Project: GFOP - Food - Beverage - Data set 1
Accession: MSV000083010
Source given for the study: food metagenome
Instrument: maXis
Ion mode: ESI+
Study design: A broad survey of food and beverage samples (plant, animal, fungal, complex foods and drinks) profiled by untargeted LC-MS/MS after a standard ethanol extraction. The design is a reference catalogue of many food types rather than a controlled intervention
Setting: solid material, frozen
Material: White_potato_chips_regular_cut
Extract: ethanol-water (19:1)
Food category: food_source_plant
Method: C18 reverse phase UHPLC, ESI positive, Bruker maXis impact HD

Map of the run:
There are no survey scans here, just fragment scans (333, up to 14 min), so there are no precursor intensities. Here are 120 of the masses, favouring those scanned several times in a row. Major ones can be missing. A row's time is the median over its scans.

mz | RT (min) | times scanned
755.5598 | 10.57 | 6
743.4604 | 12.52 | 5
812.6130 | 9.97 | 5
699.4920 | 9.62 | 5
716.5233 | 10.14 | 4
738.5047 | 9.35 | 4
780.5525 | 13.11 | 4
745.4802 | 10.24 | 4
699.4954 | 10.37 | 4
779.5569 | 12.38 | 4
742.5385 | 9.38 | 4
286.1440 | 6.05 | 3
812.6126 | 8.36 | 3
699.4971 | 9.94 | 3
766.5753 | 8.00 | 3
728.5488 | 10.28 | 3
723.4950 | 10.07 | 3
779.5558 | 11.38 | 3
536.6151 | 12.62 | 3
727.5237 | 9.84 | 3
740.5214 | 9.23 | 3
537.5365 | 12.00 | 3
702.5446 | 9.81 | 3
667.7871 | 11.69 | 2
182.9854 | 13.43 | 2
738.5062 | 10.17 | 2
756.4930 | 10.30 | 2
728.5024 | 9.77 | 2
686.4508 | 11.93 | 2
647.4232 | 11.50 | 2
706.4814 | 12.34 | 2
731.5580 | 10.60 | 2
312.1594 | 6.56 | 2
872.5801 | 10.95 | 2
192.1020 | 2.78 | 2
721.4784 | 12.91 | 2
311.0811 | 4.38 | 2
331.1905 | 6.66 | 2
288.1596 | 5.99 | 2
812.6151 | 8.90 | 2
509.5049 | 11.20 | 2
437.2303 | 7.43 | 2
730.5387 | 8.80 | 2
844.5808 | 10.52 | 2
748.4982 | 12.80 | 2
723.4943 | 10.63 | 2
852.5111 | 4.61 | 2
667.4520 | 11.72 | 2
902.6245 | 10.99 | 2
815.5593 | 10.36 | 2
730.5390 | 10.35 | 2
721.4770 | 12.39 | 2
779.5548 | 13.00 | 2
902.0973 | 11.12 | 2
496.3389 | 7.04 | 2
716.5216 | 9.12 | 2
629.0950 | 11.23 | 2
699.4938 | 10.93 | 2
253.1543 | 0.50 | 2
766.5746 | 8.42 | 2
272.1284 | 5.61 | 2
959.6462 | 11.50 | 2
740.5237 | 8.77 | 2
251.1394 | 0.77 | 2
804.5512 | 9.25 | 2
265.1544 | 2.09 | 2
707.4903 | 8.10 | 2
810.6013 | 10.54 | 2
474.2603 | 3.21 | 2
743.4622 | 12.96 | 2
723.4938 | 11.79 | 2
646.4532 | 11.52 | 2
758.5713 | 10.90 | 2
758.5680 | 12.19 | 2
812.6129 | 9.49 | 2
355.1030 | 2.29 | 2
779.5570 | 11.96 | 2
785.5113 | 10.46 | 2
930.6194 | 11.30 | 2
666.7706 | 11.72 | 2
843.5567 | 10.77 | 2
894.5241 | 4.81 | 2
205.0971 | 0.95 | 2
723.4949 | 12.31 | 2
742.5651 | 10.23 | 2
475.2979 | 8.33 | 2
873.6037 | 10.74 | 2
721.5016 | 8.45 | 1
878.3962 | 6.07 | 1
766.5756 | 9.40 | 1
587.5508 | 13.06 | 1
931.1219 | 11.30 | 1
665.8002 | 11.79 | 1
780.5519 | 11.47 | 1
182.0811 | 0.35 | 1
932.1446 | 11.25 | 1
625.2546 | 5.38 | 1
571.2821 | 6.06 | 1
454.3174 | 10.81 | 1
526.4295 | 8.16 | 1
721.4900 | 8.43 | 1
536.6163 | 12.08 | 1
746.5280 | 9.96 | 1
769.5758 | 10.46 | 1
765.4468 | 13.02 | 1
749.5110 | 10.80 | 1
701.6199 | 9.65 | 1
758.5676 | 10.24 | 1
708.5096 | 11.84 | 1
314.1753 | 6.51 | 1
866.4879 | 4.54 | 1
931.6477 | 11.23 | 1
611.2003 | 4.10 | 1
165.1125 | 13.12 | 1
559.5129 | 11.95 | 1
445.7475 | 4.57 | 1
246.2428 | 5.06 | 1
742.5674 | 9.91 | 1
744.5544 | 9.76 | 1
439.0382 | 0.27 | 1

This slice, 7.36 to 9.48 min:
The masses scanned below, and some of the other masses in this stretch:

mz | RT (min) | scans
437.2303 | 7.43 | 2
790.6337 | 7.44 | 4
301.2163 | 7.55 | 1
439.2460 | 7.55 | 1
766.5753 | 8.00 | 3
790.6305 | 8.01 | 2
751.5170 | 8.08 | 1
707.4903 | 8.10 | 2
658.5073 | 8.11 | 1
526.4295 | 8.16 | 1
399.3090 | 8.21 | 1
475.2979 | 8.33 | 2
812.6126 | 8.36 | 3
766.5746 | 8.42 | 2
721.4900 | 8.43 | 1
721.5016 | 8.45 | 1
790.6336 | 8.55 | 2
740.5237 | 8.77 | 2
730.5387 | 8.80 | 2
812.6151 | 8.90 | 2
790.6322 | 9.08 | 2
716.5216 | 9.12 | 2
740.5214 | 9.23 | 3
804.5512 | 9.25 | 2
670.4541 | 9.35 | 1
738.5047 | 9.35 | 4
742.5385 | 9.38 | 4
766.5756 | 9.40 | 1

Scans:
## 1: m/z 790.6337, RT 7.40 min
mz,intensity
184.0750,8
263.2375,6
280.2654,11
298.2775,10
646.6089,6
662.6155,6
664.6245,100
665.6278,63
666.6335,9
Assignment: Composition C44H89NO8P+; not identified further. Confidence 0.97.
Assigned peaks:
- 664.6245 = C42H82NO4+ (C2H7O4P lost)
- 263.2375 = C18H31O+
- 184.0750 = C12H10NO+

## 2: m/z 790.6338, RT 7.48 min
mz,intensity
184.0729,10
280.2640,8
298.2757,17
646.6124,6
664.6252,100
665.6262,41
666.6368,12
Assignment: Composition C44H89NO8P+; not identified further. Confidence 0.97.
Assigned peaks:
- 666.6368 = C42H84NO4+ (C2H5O4P lost)
- 664.6252 = C42H82NO4+ (C2H7O4P lost)
- 646.6124 = C42H80NO3+
- 280.2640 = C18H34NO+
- 184.0729 = C5H15NO4P+

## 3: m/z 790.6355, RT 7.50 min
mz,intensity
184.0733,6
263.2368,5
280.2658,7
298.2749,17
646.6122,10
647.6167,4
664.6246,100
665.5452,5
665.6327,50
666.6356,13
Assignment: Composition C44H89NO8P+; not identified further. Confidence 0.97.
Assigned peaks:
- 665.5452 = C37H78O7P+ (C7H11NO lost)
- 664.6246 = C42H82NO4+ (C2H7O4P lost)
- 646.6122 = C42H80NO3+
- 298.2749 = C18H36NO2+
- 263.2368 = C18H31O+
- 184.0733 = C5H15NO4P+

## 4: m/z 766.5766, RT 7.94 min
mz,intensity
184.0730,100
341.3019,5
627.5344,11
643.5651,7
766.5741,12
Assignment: ether phosphatidylcholine; PC O-36:5; C44H80NO7P; [M+H]+. Sum composition; the individual chains are not resolved.
Assigned peaks:
- 766.5741 = C44H81NO7P+ (precursor)
- 643.5651 = C42H75O4+ (C2H6NO3P lost)
- 627.5344 = C41H71O4+ (C3H10NO3P lost)
- 184.0730 = C5H15NO4P+

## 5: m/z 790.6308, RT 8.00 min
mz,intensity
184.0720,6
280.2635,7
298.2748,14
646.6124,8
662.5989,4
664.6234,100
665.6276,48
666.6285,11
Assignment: Composition C44H89NO8P+; not identified further. Confidence 0.97.
Assigned peaks:
- 664.6234 = C42H82NO4+ (C2H7O4P lost)
- 646.6124 = C42H80NO3+
- 298.2748 = C18H36NO2+
- 280.2635 = C18H34NO+

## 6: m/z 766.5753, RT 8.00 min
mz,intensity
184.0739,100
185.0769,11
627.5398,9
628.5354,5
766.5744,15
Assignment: Lipid: PC O-36:5 (C44H80NO7P, [M+H]+).
Assigned peaks:
- 766.5744 = C44H81NO7P+ (precursor)
- 184.0739 = C5H15NO4P+

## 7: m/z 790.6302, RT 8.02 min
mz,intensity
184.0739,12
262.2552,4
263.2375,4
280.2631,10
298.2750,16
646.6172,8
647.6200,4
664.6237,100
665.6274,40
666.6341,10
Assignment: Composition C44H89NO8P+; not identified further. Confidence 0.97.
Assigned peaks:
- 664.6237 = C42H82NO4+ (C2H7O4P lost)
- 298.2750 = C18H36NO2+
- 280.2631 = C18H34NO+
- 263.2375 = C18H31O+
- 184.0739 = C5H15NO4P+

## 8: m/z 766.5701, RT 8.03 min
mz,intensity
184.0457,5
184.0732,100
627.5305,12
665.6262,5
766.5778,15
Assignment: Tentative composition C44H81NO7P+. Confidence 0.87.
Assigned peaks:
- 766.5778 = C44H81NO7P+ (precursor)
- 184.0732 = C5H15NO4P+

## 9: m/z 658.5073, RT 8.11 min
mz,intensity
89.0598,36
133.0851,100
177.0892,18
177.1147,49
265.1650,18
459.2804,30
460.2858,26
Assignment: Composition C33H72NO11+; not identified further. Confidence 0.92. Class: Organooxygen compounds.
Assigned peaks:
- 459.2804 = C20H43O11+ (C13H29N lost)
- 265.1650 = C12H25O6+
- 177.1147 = C11H15NO+•
- 133.0851 = C6H13O3+
- 89.0598 = C4H9O2+

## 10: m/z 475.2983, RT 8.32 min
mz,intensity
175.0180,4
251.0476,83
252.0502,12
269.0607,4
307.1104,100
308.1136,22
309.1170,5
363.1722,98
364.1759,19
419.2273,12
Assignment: Likely formula C28H43O4P ([M+H]+, ion C28H44O4P+). Confidence 0.90.
Assigned peaks:
- 363.1722 = C20H28O4P+ (C8H16 lost)
- 307.1104 = C16H20O4P+ (C12H24 lost)

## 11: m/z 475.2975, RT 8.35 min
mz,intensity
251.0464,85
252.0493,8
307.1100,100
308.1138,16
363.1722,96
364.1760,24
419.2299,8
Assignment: Likely formula C28H43O4P ([M+H]+, ion C28H44O4P+). Confidence 0.90. Class: Organic phosphoric acids and derivatives.
Assigned peaks:
- 363.1722 = C20H28O4P+ (C8H16 lost)
- 307.1100 = C16H20O4P+ (C12H24 lost)
- 251.0464 = C12H12O4P+

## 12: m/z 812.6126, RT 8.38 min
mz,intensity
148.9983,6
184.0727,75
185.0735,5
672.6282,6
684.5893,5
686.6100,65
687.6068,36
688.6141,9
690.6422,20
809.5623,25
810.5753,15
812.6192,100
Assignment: Fragments are those of a phosphatidylcholine. Mass fits PC 38:3, C46H86NO8P, as [M+H]+. Only the total of carbons and double bonds is known.
Assigned peaks:
- 812.6192 = C46H87NO8P+ (precursor)
- 686.6100 = C44H80NO4+ (C2H7O4P lost)
- 672.6282 = C44H82NO3+ (C2H5O5P lost)
- 184.0727 = C5H15NO4P+

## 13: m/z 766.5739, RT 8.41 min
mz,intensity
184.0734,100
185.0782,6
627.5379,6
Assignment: [M+H]+ of PC O-36:5, C44H80NO7P (rule-based lipid annotation).
Assigned peaks:
- 184.0734 = C5H15NO4P+

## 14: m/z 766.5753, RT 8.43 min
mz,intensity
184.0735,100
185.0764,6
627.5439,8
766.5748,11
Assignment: ether phosphatidylcholine; PC O-36:5; C44H80NO7P; [M+H]+.
Assigned peaks:
- 766.5748 = C44H81NO7P+ (precursor)
- 627.5439 = C38H76O4P+ (C6H5NO3 lost)
- 184.0735 = C5H15NO4P+

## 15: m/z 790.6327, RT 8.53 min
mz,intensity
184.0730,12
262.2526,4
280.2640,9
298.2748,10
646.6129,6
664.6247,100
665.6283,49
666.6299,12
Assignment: Composition C44H89NO8P+; not identified further. Confidence 0.97.
Assigned peaks:
- 664.6247 = C42H82NO4+ (C2H7O4P lost)
- 646.6129 = C42H80NO3+
- 298.2748 = C18H36NO2+
- 280.2640 = C18H34NO+
- 262.2526 = C18H32N+
- 184.0730 = C5H15NO4P+

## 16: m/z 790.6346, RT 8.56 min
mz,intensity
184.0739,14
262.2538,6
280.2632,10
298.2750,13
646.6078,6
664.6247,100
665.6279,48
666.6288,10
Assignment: Composition C44H89NO8P+; not identified further. Confidence 0.97.
Assigned peaks:
- 664.6247 = C42H82NO4+ (C2H7O4P lost)
- 298.2750 = C18H36NO2+
- 280.2632 = C18H34NO+
- 262.2538 = C18H32N+
- 184.0739 = C5H15NO4P+

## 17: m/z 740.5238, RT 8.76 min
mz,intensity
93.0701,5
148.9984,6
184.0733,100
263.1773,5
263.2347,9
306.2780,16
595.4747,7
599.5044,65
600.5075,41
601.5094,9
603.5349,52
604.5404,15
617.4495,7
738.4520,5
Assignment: Composition C41H75NO8P+; not identified further. Confidence 1.00. Class: Glycerophospholipids.
Assigned peaks:
- 603.5349 = C39H71O4+ (C2H4NO4P lost)
- 600.5075 = C39H68O4+•
- 599.5044 = C39H67O4+ (C2H8NO4P lost)
- 306.2780 = C20H36NO+
- 263.1773 = C13H28O3P+
- 184.0733 = C5H15NO4P+
- 93.0701 = C7H9+

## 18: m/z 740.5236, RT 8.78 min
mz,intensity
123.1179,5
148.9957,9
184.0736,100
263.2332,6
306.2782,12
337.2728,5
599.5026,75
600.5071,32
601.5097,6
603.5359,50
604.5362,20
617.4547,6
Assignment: Composition C41H75NO8P+; not identified further. Confidence 1.00. Class: Glycerophospholipids.
Assigned peaks:
- 617.4547 = C34H66O7P+ (C7H9NO lost)
- 603.5359 = C39H71O4+ (C2H4NO4P lost)
- 599.5026 = C39H67O4+ (C2H8NO4P lost)
- 337.2728 = C21H37O3+
- 306.2782 = C20H36NO+
- 184.0736 = C5H15NO4P+

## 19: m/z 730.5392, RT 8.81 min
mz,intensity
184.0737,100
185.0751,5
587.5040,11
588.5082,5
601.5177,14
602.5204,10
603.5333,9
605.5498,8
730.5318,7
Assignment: Fragments are those of a phosphatidylcholine. Mass fits PC 32:2, C40H76NO8P, as [M+H]+.
Assigned peaks:
- 730.5318 = C40H77NO8P+ (precursor)
- 605.5498 = C39H73O4+ (CH4NO4P lost)
- 603.5333 = C39H71O4+ (CH6NO4P lost)
- 601.5177 = C39H69O4+
- 587.5040 = C38H67O4+
- 184.0737 = C5H15NO4P+

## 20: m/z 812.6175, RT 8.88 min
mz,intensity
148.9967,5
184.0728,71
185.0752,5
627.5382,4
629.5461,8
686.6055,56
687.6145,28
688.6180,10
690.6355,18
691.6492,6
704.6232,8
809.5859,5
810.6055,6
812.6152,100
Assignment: Fragments are those of a phosphatidylcholine. Mass fits PC 38:3, C46H86NO8P, as [M+H]+.
Assigned peaks:
- 812.6152 = C46H87NO8P+ (precursor)
- 704.6232 = C45H85O3P+•
- 690.6355 = C44H84NO4+ (C2H3O4P lost)
- 686.6055 = C44H80NO4+ (C2H7O4P lost)
- 184.0728 = C5H15NO4P+

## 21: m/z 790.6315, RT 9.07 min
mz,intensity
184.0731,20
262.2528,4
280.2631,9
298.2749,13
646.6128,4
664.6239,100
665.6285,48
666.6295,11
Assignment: Composition C44H89NO8P+; not identified further. Confidence 0.97.
Assigned peaks:
- 664.6239 = C42H82NO4+ (C2H7O4P lost)
- 646.6128 = C42H80NO3+
- 298.2749 = C18H36NO2+
- 280.2631 = C18H34NO+
- 262.2528 = C18H32N+
- 184.0731 = C5H15NO4P+

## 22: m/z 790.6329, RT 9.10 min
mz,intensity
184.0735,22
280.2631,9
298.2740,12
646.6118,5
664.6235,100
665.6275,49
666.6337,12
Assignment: Composition C44H89NO8P+; not identified further. Confidence 0.97.
Assigned peaks:
- 664.6235 = C42H82NO4+ (C2H7O4P lost)
- 646.6118 = C42H80NO3+
- 298.2740 = C18H36NO2+
- 280.2631 = C18H34NO+
- 184.0735 = C5H15NO4P+

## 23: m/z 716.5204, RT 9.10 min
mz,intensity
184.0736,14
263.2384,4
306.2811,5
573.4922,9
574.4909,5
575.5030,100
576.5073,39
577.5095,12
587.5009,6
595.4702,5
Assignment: Composition C39H75NO8P+; not identified further. Confidence 1.00.
Assigned peaks:
- 595.4702 = C32H68O7P+ (C7H7NO lost)
- 587.5009 = C38H67O4+
- 575.5030 = C37H67O4+ (C2H8NO4P lost)
- 184.0736 = C5H15NO4P+

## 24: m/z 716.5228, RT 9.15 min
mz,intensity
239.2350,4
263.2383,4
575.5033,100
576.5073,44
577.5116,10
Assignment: PE 34:2, C39H74NO8P, [M+H]+; phosphatidylethanolamine by its class-specific fragments. Sum composition; the individual chains are not resolved.
Assigned peaks:
- 575.5033 = C37H67O4+ (C2H8NO4P lost)

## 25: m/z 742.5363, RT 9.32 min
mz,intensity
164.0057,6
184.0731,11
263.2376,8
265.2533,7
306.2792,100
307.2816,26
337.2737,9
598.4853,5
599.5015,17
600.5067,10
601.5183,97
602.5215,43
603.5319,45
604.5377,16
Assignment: Composition C41H77NO8P+; not identified further. Confidence 0.99. Class: Glycerophospholipids.
Assigned peaks:
- 603.5319 = C39H71O4+ (C2H6NO4P lost)
- 601.5183 = C39H69O4+ (C2H8NO4P lost)
- 599.5015 = C39H67O4+
- 337.2737 = C21H37O3+
- 306.2792 = C20H36NO+
- 265.2533 = C18H33O+
- 263.2376 = C18H31O+
- 184.0731 = C5H15NO4P+

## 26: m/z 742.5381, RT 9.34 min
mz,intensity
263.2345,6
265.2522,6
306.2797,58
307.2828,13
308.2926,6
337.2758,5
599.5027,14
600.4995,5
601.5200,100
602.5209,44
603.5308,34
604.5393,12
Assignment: PE 36:3, C41H76NO8P, [M+H]+; phosphatidylethanolamine by its class-specific fragments.
Assigned peaks:
- 601.5200 = C39H69O4+ (C2H8NO4P lost)
- 600.4995 = C38H66NO4+
- 599.5027 = C39H67O4+
- 306.2797 = C20H36NO+
- 265.2522 = C18H33O+

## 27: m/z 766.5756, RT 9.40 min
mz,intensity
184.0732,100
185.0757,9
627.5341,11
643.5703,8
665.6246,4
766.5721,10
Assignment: Lipid: PC O-36:5 (C44H80NO7P, [M+H]+).
Assigned peaks:
- 766.5721 = C44H81NO7P+ (precursor)
- 627.5341 = C41H71O4+ (C3H10NO3P lost)
- 184.0732 = C5H15NO4P+

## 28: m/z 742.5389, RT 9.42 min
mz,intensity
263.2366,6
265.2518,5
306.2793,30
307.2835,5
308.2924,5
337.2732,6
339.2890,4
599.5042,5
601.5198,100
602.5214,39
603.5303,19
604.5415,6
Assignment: phosphatidylethanolamine; PE 36:3; C41H76NO8P; [M+H]+.
Assigned peaks:
- 601.5198 = C39H69O4+ (C2H8NO4P lost)
- 599.5042 = C39H67O4+
- 339.2890 = C21H39O3+
- 337.2732 = C21H37O3+
- 306.2793 = C20H36NO+
- 265.2518 = C18H33O+
- 263.2366 = C18H31O+

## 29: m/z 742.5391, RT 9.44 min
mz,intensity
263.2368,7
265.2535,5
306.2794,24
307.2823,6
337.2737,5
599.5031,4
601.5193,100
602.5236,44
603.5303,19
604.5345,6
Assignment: [M+H]+ of PE 36:3, C41H76NO8P (rule-based lipid annotation). Only the total of carbons and double bonds is known.
Assigned peaks:
- 601.5193 = C39H69O4+ (C2H8NO4P lost)
- 599.5031 = C39H67O4+
- 337.2737 = C21H37O3+
- 306.2794 = C20H36NO+
- 265.2535 = C18H33O+
- 263.2368 = C18H31O+

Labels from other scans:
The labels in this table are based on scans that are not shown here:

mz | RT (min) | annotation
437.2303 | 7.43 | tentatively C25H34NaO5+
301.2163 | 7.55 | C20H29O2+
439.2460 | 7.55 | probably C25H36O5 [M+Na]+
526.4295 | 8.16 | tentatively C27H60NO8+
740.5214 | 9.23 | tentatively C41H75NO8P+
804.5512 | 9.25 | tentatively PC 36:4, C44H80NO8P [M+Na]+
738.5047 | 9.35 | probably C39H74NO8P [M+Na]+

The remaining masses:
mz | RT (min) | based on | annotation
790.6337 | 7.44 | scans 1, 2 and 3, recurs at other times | C44H89NO8P+ (perhaps background, or a peak's tail)
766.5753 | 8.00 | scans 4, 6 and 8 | PC O-36:5, C44H80NO7P [M+H]+
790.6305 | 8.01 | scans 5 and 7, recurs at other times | C44H89NO8P+ (perhaps background, or a peak's tail)
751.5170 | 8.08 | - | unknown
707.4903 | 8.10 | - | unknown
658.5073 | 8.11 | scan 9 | C33H72NO11+
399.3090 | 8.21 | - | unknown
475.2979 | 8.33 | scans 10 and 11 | probably C28H43O4P [M+H]+
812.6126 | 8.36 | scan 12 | PC 38:3, C46H86NO8P [M+H]+
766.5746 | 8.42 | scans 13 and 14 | PC O-36:5, C44H80NO7P [M+H]+
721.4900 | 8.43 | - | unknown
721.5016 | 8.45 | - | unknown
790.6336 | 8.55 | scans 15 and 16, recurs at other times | C44H89NO8P+ (perhaps background, or a peak's tail)
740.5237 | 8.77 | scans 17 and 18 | C41H75NO8P+
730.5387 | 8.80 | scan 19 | PC 32:2, C40H76NO8P [M+H]+
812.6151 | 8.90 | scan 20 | PC 38:3, C46H86NO8P [M+H]+
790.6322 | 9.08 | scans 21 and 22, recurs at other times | C44H89NO8P+ (perhaps background, or a peak's tail)
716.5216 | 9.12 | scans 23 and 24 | PE 34:2, C39H74NO8P [M+H]+
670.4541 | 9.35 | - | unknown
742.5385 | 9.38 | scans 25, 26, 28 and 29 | PE 36:3, C41H76NO8P [M+H]+
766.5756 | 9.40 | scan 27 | PC O-36:5, C44H80NO7P [M+H]+